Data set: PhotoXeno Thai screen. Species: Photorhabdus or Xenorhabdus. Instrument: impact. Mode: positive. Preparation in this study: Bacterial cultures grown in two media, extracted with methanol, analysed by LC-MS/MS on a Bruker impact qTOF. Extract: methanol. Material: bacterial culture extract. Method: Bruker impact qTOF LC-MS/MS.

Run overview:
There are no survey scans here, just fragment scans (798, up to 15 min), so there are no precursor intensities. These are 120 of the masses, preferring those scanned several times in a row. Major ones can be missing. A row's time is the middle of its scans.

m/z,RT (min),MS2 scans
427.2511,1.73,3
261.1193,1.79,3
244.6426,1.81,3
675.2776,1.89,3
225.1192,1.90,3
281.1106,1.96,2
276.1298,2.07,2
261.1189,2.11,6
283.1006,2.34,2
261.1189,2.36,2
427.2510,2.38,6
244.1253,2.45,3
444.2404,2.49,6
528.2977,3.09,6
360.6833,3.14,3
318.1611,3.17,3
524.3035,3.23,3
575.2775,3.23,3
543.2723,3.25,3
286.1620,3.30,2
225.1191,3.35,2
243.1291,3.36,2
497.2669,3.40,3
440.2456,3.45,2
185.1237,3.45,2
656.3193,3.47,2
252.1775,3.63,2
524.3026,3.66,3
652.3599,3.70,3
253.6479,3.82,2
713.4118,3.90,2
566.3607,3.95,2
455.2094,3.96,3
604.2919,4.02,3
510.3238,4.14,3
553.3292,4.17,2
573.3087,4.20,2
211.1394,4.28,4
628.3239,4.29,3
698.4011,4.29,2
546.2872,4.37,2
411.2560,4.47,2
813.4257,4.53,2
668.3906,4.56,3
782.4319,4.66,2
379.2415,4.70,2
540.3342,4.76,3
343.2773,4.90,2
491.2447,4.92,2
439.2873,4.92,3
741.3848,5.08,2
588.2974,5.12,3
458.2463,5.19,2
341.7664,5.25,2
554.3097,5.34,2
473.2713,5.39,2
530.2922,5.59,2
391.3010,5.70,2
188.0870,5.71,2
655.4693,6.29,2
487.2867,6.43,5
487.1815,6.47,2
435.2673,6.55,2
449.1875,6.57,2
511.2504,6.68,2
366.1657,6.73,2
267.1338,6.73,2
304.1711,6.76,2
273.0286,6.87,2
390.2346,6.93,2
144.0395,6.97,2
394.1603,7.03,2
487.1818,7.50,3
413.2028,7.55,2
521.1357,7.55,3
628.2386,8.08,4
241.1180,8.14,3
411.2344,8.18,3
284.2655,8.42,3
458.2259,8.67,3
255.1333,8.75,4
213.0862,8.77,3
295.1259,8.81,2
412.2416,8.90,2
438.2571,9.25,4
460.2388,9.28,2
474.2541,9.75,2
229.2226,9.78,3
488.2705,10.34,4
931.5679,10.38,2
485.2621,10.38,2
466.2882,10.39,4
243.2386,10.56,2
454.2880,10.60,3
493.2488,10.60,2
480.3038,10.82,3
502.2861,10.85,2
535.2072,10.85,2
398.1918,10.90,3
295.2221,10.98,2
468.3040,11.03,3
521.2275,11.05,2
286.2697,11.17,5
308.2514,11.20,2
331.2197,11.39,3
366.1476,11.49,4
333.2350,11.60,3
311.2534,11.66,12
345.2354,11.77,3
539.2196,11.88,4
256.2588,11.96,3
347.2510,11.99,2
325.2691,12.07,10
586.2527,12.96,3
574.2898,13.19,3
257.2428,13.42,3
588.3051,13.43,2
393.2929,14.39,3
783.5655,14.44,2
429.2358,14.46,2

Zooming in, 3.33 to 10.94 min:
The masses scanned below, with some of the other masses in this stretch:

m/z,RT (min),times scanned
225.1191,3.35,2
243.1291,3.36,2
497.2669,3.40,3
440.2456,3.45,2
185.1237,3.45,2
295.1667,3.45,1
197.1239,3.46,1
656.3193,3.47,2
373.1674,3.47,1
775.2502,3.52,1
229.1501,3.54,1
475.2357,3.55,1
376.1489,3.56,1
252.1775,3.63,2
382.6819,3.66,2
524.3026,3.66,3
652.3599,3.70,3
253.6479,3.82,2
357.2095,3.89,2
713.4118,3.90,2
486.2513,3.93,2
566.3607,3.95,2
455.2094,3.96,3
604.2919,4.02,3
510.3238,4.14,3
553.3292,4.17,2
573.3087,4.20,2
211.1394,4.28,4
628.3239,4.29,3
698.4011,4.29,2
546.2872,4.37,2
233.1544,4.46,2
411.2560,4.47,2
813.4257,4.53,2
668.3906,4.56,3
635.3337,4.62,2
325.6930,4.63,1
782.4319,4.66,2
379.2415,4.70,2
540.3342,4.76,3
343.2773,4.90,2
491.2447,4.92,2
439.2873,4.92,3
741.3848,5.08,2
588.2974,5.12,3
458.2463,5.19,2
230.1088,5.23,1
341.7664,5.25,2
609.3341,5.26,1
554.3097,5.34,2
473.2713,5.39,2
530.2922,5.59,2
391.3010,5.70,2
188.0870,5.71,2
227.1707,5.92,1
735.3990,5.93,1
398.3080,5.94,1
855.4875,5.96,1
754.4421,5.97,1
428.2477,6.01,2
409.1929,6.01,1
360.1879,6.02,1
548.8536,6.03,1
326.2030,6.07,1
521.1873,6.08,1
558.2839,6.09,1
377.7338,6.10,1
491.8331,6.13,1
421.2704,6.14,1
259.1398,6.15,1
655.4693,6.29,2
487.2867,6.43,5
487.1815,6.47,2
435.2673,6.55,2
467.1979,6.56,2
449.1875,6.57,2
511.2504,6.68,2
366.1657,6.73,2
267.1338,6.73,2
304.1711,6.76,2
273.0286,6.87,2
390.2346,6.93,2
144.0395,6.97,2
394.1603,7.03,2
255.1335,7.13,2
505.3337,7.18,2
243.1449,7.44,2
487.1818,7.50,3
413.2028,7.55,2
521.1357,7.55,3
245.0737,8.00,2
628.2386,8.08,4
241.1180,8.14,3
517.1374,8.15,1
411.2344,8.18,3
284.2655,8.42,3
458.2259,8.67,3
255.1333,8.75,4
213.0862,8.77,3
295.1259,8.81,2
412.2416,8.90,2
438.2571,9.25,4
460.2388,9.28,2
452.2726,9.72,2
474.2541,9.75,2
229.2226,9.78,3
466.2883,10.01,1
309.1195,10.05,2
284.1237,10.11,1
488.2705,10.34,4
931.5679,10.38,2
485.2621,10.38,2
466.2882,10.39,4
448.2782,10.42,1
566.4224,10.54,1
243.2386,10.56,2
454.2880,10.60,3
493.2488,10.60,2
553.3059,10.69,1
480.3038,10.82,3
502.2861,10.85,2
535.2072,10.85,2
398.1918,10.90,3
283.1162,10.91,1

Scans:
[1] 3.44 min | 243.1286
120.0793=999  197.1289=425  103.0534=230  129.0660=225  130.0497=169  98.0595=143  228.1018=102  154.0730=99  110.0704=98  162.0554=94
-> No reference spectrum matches. No confident formula.

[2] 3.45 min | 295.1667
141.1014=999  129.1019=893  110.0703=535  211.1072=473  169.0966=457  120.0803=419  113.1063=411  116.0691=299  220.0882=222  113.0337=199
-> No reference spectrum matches. No confident formula. Low-mass fragments fit 116.0691 C5H10NO2+, 113.1063 C6H13N2+.

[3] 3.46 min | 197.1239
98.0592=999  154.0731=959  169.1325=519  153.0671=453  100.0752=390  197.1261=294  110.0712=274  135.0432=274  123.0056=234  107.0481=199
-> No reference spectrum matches. No confident formula.

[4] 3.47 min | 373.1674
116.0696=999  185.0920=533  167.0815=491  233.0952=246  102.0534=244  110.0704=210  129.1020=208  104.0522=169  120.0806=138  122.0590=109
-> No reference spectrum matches. Candidate ion formulas, none certain: C19H25N4O2S+ 0.20. Low-mass fragments fit 116.0696 C5H10NO2+, 102.0534 C4H8NO2+.

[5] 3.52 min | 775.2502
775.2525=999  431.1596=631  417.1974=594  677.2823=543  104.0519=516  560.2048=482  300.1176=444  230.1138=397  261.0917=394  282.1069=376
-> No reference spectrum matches. No confident formula.

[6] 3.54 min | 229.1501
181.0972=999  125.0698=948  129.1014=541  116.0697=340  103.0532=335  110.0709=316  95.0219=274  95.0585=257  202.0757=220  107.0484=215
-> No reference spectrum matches. No confident formula.

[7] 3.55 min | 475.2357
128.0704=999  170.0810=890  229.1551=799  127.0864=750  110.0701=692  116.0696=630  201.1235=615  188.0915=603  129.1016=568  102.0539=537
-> Ion C20H35N4O9+, likely [M+H]+ of C20H34N4O9; structure open. Confidence 0.91. Likely class: Polypeptides. This scan alone may not settle the call.
Peak formulas, by exact mass: 102.0539: C4H8NO2+; 110.0701: C5H8N3+; 116.0696: C5H10NO2+; 127.0864: C6H11N2O+; 128.0704: C6H10NO2+; 129.1016: C6H13N2O+; 170.0810: C8H12NO3+; 188.0915: C8H14NO4+; 201.1235: C9H17N2O3+

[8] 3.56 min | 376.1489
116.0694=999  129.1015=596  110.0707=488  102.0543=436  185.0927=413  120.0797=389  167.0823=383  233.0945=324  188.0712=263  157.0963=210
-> Ion C15H26N3O6S+, likely [M+H]+ of C15H25N3O6S; structure open. This scan alone may not settle the call. Confidence 0.75.
Peak formulas, by exact mass: 102.0543: C4H8NO2+; 110.0707: C5H8N3+; 116.0694: C5H10NO2+; 129.1015: C6H13N2O+; 157.0963: C7H13N2O2+; 185.0927: C8H13N2O3+; 233.0945: C9H17N2O3S+
Candidates for C15H25N3O6S [M+H]+, with the chance of each: Glu-Met-Pro, CSCCC(NC(=O)C(N)CCC(=O)O)C(=O)N1CCCC1C(=O)O 31%; none of these 69%

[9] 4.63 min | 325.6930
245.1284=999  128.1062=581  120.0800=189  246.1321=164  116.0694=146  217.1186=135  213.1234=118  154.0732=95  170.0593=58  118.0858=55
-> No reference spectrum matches. No confident formula. Low-mass fragments fit 118.0858 C5H12NO2+, 116.0694 C5H10NO2+.

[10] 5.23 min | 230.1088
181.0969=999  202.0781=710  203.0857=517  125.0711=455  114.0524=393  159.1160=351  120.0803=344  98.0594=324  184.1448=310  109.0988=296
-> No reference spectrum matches. No confident formula. Neutral losses: C2H4 to 202.0781.

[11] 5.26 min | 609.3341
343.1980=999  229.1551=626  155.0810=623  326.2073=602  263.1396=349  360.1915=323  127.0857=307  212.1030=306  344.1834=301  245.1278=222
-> Tentative composition C32H45N6O6+. This ion alone may not settle the call. Confidence 0.50.
Peak formulas, by exact mass: 127.0857: C6H11N2O+; 155.0810: C7H11N2O2+; 212.1030: C9H14N3O3+; 245.1278: C14H17N2O2+

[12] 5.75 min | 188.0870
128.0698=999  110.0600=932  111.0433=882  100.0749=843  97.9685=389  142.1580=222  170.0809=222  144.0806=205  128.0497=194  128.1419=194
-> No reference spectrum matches. No confident formula.

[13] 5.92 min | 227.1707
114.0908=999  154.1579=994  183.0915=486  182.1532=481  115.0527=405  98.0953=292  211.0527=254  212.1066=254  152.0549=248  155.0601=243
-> Possibly a dimer of the ion at 114.0908. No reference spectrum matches. No confident formula. Low-mass fragments fit 154.1579 C10H20N+.

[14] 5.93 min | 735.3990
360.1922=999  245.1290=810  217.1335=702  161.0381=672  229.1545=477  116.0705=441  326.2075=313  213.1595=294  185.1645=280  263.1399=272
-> Tentatively CC(C)CC(N)C(=O)NC(C(=O)NC(Cc1ccc(O)cc1)C(=O)N1CCCC1C(=O)NC(Cc1ccccc1)C(=O)N1CCCC1C(=O)O)C(C)C or a related isomer (C39H54N6O8, [M+H]+). Confidence 0.52. Likely class: Polypeptides.
Peak formulas, by exact mass: 116.0705: C5H10NO2+; 185.1645: C10H21N2O+; 213.1595: C11H21N2O2+; 217.1335: C13H17N2O+; 229.1545: C11H21N2O3+
Candidates for C39H54N6O8 [M+H]+, with the chance of each: CC(C)CC(N)C(=O)NC(C(=O)NC(Cc1ccc(O)cc1)C(=O)N1CCCC1C(=O)NC(Cc1ccccc1)C(=O)N1CCCC1C(=O)O)C(C)C 29%; none of these 71%

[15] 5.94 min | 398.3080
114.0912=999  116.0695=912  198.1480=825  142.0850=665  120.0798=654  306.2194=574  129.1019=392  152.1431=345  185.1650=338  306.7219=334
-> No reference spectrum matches. No confident formula. Low-mass fragments fit 152.1431 C10H18N+, 116.0695 C5H10NO2+.

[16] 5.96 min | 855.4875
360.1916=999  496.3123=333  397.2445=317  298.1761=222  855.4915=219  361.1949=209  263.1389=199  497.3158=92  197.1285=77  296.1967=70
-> Tentatively CC(C)C(NC(=O)C(NC(=O)C1CCCN1C(=O)C(N)C(C)O)C(C)C)C(=O)NC(C(=O)N1CCCC1C(=O)N1CCCC1C(=O)NC(Cc1ccccc1)C(=O)O)C(C)C or a related isomer (C43H66N8O10, [M+H]+). Confidence 0.62. Likely class: Polypeptides.
Peak formulas, by exact mass: 197.1285: C10H17N2O2+; 855.4915: C43H67N8O10+ precursor

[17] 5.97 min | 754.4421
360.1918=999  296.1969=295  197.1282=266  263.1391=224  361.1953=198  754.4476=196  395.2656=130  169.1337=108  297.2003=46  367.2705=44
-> Ion C39H60N7O8+, likely [M+H]+ of C39H59N7O8; structure open. Confidence 0.89. Likely class: Polypeptides.
Peak formulas, by exact mass: 169.1337: C9H17N2O+; 197.1282: C10H17N2O2+; 754.4476: C39H60N7O8+ precursor
Candidates for C39H59N7O8 [M+H]+, with the chance of each: CC(C)C(N)C(=O)N1CCCC1C(=O)NC(C(=O)NC(C(=O)N1CCCC1C(=O)N1CCCC1C(=O)NC(Cc1ccccc1)C(=O)O)C(C)C)C(C)C (in silico) 12%; none of these 88%

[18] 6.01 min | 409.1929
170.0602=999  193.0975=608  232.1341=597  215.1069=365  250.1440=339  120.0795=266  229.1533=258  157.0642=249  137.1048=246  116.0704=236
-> Ion C20H29N2O7+, likely [M+H]+ of C20H28N2O7; structure open. This scan alone may not settle the call. Confidence 0.76.
Peak formulas, by exact mass: 116.0704: C5H10NO2+; 137.1048: C8H13N2+; 157.0642: C11H9O+; 170.0602: C11H8NO+; 193.0975: C10H13N2O2+; 215.1069: C14H15O2+; 229.1533: C11H21N2O3+; 232.1341: C14H18NO2+; 250.1440: C14H20NO3+

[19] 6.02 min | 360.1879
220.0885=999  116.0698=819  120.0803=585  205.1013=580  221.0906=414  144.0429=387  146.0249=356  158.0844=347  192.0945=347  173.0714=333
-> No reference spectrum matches. Candidate ion formulas, none certain: C19H26N3O4+ 0.13. Low-mass fragments fit 116.0698 C5H10NO2+.

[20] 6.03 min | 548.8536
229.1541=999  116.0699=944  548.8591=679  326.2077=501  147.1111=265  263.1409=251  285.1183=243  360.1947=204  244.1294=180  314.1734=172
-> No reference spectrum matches. No confident formula. Low-mass fragments fit 116.0699 C5H10NO2+.

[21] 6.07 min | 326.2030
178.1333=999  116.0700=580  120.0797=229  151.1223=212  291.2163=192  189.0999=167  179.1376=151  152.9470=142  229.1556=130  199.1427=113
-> Tentative composition C16H28N3O4+. This scan alone may not settle the call. Confidence 0.69.
Peak formulas, by exact mass: 116.0700: C5H10NO2+; 151.1223: C9H15N2+; 178.1333: C10H16N3+; 199.1427: C10H19N2O2+

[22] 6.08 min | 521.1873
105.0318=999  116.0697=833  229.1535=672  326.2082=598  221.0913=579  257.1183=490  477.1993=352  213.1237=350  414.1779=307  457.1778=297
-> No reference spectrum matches. No confident formula. Neutral losses: CO2 to 477.1993. Low-mass fragments fit 116.0697 C5H10NO2+.

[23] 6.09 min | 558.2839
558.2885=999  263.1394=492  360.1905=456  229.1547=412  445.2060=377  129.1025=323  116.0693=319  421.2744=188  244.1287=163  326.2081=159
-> Ion C26H41N5NaO7+, likely [M+Na]+ of C26H41N5O7; structure open. This ion alone may not settle the call. Confidence 0.81.
Peak formulas, by exact mass: 116.0693: C5H10NO2+; 129.1025: C6H13N2O+; 558.2885: C26H41N5NaO7+ precursor

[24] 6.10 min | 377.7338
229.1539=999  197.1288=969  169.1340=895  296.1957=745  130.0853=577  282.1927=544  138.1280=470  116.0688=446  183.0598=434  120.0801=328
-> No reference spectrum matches. No confident formula. Low-mass fragments fit 138.1280 C9H16N+, 116.0688 C5H10NO2+.

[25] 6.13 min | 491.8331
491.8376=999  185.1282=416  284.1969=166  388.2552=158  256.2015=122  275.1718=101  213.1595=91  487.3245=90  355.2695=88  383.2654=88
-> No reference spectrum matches. No confident formula.

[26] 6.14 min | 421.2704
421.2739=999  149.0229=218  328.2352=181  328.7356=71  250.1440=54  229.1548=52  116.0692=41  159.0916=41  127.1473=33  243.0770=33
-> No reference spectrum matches. No confident formula. Low-mass fragments fit 127.1473 C9H19+, 116.0692 C5H10NO2+.

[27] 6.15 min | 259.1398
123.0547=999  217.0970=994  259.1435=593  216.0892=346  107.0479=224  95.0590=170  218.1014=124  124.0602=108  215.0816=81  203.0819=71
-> [M+H]+ of C15H18N2O2; best candidate, uncertain: lumizinone A, CC(C)Cc1ncc(Cc2ccc(O)cc2)[nH]c1=O. This scan alone may not settle the call. Confidence 0.62.
Peak formulas, by exact mass: 95.0590: C5H7N2+; 107.0479: C7H7O+; 123.0547: C6H7N2O+; 203.0819: C11H11N2O2+ loss of C4H8; 215.0816: C12H11N2O2+ loss of C3H8; 217.0970: C12H13N2O2+ loss of C3H6; 259.1435: C15H19N2O2+ precursor
Candidates for C15H18N2O2 [M+H]+, with the chance of each: lumizinone A, CC(C)Cc1ncc(Cc2ccc(O)cc2)[nH]c1=O 62%; none of these 38%

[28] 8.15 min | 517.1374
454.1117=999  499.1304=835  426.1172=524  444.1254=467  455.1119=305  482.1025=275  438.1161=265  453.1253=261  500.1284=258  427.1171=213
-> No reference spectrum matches. Candidate ion formulas, none certain: C31H21N2O6+ 0.21; C17H30N2O14P+ 0.17; C19H25N4O13+ 0.10. Neutral losses: H2O to 499.1304, H2O + NH3 to 482.1025, CH2O2 + H2O to 453.1253.

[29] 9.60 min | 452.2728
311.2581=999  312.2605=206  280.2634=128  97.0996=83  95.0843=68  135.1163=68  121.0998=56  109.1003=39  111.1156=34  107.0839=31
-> Fragments are those of a lysophosphatidylethanolamine. Mass fits LPE 16:1, C21H42NO7P, as [M+H]+.
Peak formulas, by exact mass: 95.0843: C7H11+; 97.0996: C7H13+; 121.0998: C9H13+; 135.1163: C10H15+; 280.2634: C18H34NO+; 311.2581: C19H35O3+

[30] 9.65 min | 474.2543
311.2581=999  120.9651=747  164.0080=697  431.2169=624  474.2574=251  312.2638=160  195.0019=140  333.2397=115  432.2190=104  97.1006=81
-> Elutes with scan 29, and the two masses fit one molecule, C21H42NO7P, as [M+H]+ there and [M+Na]+ here. So this ion is probably C21H42NNaO7P+.
Peak formulas, by exact mass: 97.1006: C7H13+; 311.2581: C19H35O3+; 333.2397: C19H34NaO3+; 431.2169: C19H37NaO7P+ loss of C2H5N; 474.2574: C21H42NNaO7P+ precursor

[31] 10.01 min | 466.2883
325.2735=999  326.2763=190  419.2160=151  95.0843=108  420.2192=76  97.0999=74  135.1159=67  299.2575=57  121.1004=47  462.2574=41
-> [M+H]+ of LPE 17:1, C22H44NO7P (rule-based lipid annotation).
Peak formulas, by exact mass: 95.0843: C7H11+; 97.0999: C7H13+; 121.1004: C9H13+; 135.1159: C10H15+; 299.2575: C18H35O3+; 325.2735: C20H37O3+

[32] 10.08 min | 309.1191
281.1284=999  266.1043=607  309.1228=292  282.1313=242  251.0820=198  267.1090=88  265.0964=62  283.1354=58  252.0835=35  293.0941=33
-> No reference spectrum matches. Candidate ion formulas, none certain: C18H17N2O3+ 0.08.

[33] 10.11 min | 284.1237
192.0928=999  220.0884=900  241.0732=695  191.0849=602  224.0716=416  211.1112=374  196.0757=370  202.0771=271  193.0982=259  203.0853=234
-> Probably not a sample metabolite as such: calcium adduct ion, CaC11H25O4Na+. Confidence 0.68.

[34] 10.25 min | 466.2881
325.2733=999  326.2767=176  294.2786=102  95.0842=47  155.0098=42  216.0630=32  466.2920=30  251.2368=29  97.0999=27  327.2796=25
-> Lipid: LPE 17:1 (C22H44NO7P, [M+H]+). Double-bond position and branching are not determined.
Peak formulas, by exact mass: 95.0842: C7H11+; 155.0098: C3H8O5P+; 294.2786: C19H36NO+; 325.2733: C20H37O3+; 466.2920: C22H45NO7P+ precursor

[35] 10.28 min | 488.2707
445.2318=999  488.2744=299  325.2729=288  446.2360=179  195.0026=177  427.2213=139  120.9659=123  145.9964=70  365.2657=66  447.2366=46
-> Elutes with scan 34, and together they fit one molecule, C22H44NO7P, as [M+H]+ there and [M+Na]+ here. That would make the ion C22H44NNaO7P+.
Peak formulas, by exact mass: 120.9659: C2H2O4P+; 145.9964: C2H6NNaO3P+; 365.2657: C20H38NaO4+; 427.2213: C20H37NaO6P+ loss of C2H7NO; 445.2318: C20H39NaO7P+ loss of C2H5N; 488.2744: C22H44NNaO7P+ precursor

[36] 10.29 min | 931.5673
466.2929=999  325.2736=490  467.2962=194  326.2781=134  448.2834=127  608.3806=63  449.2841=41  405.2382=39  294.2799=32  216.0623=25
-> Comes out with scan 34, and together they fit one molecule, C22H44NO7P, as [M+H]+ there and [2M+H]+ here. The ion is then C44H89N2O14P2+.

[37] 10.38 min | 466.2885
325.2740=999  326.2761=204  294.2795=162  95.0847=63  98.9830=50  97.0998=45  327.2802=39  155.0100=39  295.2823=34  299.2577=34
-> [M+H]+ of LPE 17:1, C22H44NO7P (rule-based lipid annotation).
Peak formulas, by exact mass: 95.0847: C7H11+; 97.0998: C7H13+; 98.9830: H4O4P+; 294.2795: C19H36NO+; 325.2740: C20H37O3+

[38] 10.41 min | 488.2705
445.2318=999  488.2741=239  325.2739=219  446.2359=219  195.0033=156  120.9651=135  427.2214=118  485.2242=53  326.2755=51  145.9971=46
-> Elutes with scan 34, and the two masses fit one molecule, C22H44NO7P, as [M+H]+ there and [M+Na]+ here. That would make the ion C22H44NNaO7P+.
Peak formulas, by exact mass: 145.9971: C2H6NNaO3P+; 325.2739: C20H37O3+; 427.2214: C20H37NaO6P+ loss of C2H7NO; 445.2318: C20H39NaO7P+ loss of C2H5N; 488.2741: C22H44NNaO7P+ precursor

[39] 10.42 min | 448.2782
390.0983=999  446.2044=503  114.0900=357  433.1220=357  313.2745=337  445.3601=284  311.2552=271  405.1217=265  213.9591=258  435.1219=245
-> The ion is C22H43NO6P+. This ion alone may not settle the call. Some main peaks are unassigned, so the spectrum may be mixed.

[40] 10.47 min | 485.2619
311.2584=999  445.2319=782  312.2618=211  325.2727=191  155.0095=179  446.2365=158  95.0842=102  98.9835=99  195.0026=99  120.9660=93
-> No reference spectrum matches. Candidate ion formulas, none certain: C25H42O7P+ 0.25.

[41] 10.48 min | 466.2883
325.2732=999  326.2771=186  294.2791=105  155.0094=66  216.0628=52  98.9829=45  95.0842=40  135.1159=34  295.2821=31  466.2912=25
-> Fragments are those of a lysophosphatidylethanolamine. Mass fits LPE 17:1, C22H44NO7P, as [M+H]+.
Peak formulas, by exact mass: 98.9829: H4O4P+; 155.0094: C3H8O5P+; 294.2791: C19H36NO+; 325.2732: C20H37O3+; 466.2912: C22H45NO7P+ precursor

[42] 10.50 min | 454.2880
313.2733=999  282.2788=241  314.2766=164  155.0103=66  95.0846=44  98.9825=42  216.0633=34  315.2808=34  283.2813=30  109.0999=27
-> Level 3: LPE 16:0 | C21H44NO7P | [M+H]+.
Peak formulas, by exact mass: 95.0846: C7H11+; 98.9825: H4O4P+; 282.2788: C18H36NO+; 313.2733: C19H37O3+

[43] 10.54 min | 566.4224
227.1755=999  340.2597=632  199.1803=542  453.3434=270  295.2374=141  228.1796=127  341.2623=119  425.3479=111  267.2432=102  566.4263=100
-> Ion C30H56N5O5+, likely [M+H]+ of C30H55N5O5; structure open. Confidence 0.98. Likely class: Carboxylic acids and derivatives.
Peak formulas, by exact mass: 199.1803: C11H23N2O+; 267.2432: C16H31N2O+; 340.2597: C18H34N3O3+; 566.4263: C30H56N5O5+ precursor
Candidates for C30H55N5O5 [M+H]+, with the chance of each: CC(C)CC1NC(=O)C(CC(C)C)NC(=O)C(CC(C)C)NC(=O)C(CC(C)C)NC(=O)C(CC(C)C)NC1=O 19%; Viscumamide, CCC(C)C1NC(=O)C(CC(C)C)NC(=O)C(C(C)CC)NC(=O)C(CC(C)C)NC(=O)C(CC(C)C)NC1=O 13%; Clavatustide C, CCC(C)C1NC(=O)C(CC(C)C)NC(=O)C(CC(C)C)NC(=O)C(CC(C)C)NC(=O)C(C(C)CC)NC1=O 7%; Cyclo-(L-Ile-Leu-Leu-Leu-Leu), CCC(C)C1NC(=O)C(CC(C)C)NC(=O)C(CC(C)C)NC(=O)C(CC(C)C)NC(=O)C(CC(C)C)NC1=O 7%; none of these 54%

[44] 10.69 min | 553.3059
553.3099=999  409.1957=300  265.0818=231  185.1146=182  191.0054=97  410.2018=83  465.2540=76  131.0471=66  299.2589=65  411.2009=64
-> Likely tris[2-(2-butoxyethoxy)ethyl] phosphate, CCCCOCCOCCOP(=O)(OCCOCCOCCCC)OCCOCCOCCCC (C24H51O10P, [M+Na]+). Confidence 0.71.
Peak formulas, by exact mass: 299.2589: C18H35O3+; 409.1957: C16H35NaO8P+; 553.3099: C24H51NaO10P+ precursor
Candidates for C24H51O10P [M+Na]+, with the chance of each: tris[2-(2-butoxyethoxy)ethyl] phosphate, CCCCOCCOCCOP(=O)(OCCOCCOCCCC)OCCOCCOCCCC 71%; none of these 29%

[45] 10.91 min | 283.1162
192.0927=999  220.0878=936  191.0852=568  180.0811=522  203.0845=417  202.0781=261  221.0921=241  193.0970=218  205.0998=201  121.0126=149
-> Probably not a sample metabolite as such: calcium adduct ion, CaC11H24O4Na+. Confidence 0.63.

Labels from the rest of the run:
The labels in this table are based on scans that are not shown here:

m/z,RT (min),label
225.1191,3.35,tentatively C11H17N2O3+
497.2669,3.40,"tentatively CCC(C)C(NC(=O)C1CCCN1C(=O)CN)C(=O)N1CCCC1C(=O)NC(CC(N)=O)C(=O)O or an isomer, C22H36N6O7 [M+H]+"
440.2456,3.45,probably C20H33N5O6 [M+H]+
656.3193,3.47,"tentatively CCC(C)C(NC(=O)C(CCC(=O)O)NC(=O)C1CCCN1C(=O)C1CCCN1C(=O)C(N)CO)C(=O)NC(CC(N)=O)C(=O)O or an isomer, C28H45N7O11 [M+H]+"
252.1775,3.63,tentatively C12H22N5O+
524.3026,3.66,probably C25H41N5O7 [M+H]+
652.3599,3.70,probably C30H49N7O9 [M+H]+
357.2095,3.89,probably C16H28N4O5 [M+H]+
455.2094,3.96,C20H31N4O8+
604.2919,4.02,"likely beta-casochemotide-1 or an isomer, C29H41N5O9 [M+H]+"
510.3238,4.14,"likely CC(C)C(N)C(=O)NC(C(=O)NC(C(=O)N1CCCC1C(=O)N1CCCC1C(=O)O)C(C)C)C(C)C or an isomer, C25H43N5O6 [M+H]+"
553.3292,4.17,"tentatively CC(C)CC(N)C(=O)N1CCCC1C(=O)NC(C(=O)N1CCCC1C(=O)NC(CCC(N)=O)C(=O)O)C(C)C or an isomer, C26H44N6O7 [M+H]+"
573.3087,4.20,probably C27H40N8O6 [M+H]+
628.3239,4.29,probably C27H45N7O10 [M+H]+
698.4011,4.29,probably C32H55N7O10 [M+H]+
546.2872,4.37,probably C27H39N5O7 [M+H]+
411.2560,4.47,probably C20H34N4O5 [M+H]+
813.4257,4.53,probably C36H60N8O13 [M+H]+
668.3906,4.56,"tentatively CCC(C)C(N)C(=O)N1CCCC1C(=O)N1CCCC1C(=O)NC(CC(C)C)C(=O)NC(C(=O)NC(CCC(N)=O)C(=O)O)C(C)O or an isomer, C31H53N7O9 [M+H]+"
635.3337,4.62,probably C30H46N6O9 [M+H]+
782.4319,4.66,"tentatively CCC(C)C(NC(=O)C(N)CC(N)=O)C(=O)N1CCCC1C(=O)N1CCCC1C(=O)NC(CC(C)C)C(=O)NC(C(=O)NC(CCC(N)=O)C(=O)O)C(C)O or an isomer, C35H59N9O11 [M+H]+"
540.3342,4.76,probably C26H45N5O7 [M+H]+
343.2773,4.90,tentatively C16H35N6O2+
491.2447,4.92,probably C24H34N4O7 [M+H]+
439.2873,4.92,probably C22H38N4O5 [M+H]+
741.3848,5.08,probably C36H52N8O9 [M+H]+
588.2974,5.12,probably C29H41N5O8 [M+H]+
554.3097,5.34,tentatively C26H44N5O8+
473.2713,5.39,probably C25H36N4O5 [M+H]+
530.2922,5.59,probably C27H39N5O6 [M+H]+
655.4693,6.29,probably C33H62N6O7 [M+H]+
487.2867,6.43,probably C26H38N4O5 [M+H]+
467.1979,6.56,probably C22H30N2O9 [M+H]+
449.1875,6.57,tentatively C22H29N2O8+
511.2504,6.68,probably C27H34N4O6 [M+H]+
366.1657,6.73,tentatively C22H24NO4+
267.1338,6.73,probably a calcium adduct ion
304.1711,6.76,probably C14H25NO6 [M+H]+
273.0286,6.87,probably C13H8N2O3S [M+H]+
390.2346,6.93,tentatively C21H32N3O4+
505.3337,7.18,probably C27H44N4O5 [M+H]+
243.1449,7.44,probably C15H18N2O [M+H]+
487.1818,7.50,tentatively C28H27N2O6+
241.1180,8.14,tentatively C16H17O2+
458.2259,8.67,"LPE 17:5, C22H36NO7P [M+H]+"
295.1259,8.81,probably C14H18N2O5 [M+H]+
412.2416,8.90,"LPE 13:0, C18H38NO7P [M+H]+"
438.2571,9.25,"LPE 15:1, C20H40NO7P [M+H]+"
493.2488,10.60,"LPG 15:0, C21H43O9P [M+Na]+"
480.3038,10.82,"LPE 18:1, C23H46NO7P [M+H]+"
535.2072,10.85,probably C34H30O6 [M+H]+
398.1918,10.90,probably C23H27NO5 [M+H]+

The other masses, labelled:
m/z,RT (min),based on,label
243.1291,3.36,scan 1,unlabelled
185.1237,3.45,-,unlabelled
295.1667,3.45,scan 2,unlabelled
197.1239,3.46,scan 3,unlabelled
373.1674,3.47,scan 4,unlabelled
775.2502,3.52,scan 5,unlabelled
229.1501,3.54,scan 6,unlabelled
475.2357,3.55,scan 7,probably C20H34N4O9 [M+H]+
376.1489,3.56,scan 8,probably C15H25N3O6S [M+H]+
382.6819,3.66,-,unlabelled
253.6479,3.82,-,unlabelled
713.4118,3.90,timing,probably [2M+H]+ of the molecule that gives 357.2095 (C16H28N4O5)
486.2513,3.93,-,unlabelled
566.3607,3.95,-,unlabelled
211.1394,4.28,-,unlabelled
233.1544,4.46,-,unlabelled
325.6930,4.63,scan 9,unlabelled
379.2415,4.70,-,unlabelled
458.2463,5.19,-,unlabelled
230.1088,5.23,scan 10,unlabelled
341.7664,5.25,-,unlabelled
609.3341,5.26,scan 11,tentatively C32H45N6O6+
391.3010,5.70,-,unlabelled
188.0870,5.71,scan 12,unlabelled
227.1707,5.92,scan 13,unlabelled
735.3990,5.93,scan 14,"tentatively CC(C)CC(N)C(=O)NC(C(=O)NC(Cc1ccc(O)cc1)C(=O)N1CCCC1C(=O)NC(Cc1ccccc1)C(=O)N1CCCC1C(=O)O)C(C)C or an isomer, C39H54N6O8 [M+H]+"
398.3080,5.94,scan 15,unlabelled
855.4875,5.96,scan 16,"tentatively CC(C)C(NC(=O)C(NC(=O)C1CCCN1C(=O)C(N)C(C)O)C(C)C)C(=O)NC(C(=O)N1CCCC1C(=O)N1CCCC1C(=O)NC(Cc1ccccc1)C(=O)O)C(C)C or an isomer, C43H66N8O10 [M+H]+"
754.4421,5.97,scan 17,probably C39H59N7O8 [M+H]+
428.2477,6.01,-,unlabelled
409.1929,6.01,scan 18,probably C20H28N2O7 [M+H]+
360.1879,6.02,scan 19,unlabelled
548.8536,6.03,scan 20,unlabelled
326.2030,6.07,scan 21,tentatively C16H28N3O4+
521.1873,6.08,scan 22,unlabelled
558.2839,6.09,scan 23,probably C26H41N5O7 [M+Na]+
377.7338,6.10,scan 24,unlabelled
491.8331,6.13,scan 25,unlabelled
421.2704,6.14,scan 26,unlabelled
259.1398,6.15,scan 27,"tentatively lumizinone A, C15H18N2O2 [M+H]+"
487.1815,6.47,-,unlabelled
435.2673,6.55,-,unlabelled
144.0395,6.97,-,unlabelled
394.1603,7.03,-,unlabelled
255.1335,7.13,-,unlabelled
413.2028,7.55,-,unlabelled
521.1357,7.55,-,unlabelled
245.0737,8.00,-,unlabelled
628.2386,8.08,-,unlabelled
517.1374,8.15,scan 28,unlabelled
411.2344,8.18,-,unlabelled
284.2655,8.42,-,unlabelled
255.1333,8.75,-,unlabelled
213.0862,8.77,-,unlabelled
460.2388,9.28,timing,probably [M+Na]+ of the molecule that gives 438.2571 (LPE 15:1)
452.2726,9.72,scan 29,"LPE 16:1, C21H42NO7P [M+H]+"
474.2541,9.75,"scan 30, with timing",probably [M+Na]+ of the molecule that gives 452.2726 (LPE 16:1)
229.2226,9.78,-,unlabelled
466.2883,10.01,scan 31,"LPE 17:1, C22H44NO7P [M+H]+"
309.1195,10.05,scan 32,unlabelled
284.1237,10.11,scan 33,probably a calcium adduct ion
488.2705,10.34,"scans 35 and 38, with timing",probably [M+Na]+ of the molecule that gives 466.2882 (LPE 17:1)
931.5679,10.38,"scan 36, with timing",probably [2M+H]+ of the molecule that gives 466.2882 (LPE 17:1)
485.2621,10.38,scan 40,unlabelled
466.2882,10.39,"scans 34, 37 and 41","LPE 17:1, C22H44NO7P [M+H]+"
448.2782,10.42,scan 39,probably C22H43NO6P+ (the spectrum may be mixed)
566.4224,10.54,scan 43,probably C30H55N5O5 [M+H]+
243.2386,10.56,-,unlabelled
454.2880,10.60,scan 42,"LPE 16:0, C21H44NO7P [M+H]+"
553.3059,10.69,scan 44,"likely tris[2-(2-butoxyethoxy)ethyl] phosphate, C24H51O10P [M+Na]+, usually a lab contaminant"
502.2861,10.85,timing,probably [M+Na]+ of the molecule that gives 480.3038 (LPE 18:1)
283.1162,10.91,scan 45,probably a calcium adduct ion

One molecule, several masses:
- At 3.89 min, 2 masses probably come from one molecule, C16H28N4O5: 357.2095 [M+H]+ and 713.4118 [2M+H]+.
- At 9.25 min, 2 masses probably come from one molecule, LPE 15:1 (C20H40NO7P): 438.2571 [M+H]+ and 460.2388 [M+Na]+.
- At 9.72 min, 2 masses probably come from one molecule, LPE 16:1 (C21H42NO7P): 452.2726 [M+H]+ and 474.2541 [M+Na]+.
- At 10.39 min, 3 masses probably come from one molecule, LPE 17:1 (C22H44NO7P): 466.2882 [M+H]+, 488.2705 [M+Na]+ and 931.5679 [2M+H]+.
- At 10.82 min, 2 masses probably come from one molecule, LPE 18:1 (C23H46NO7P): 480.3038 [M+H]+ and 502.2861 [M+Na]+.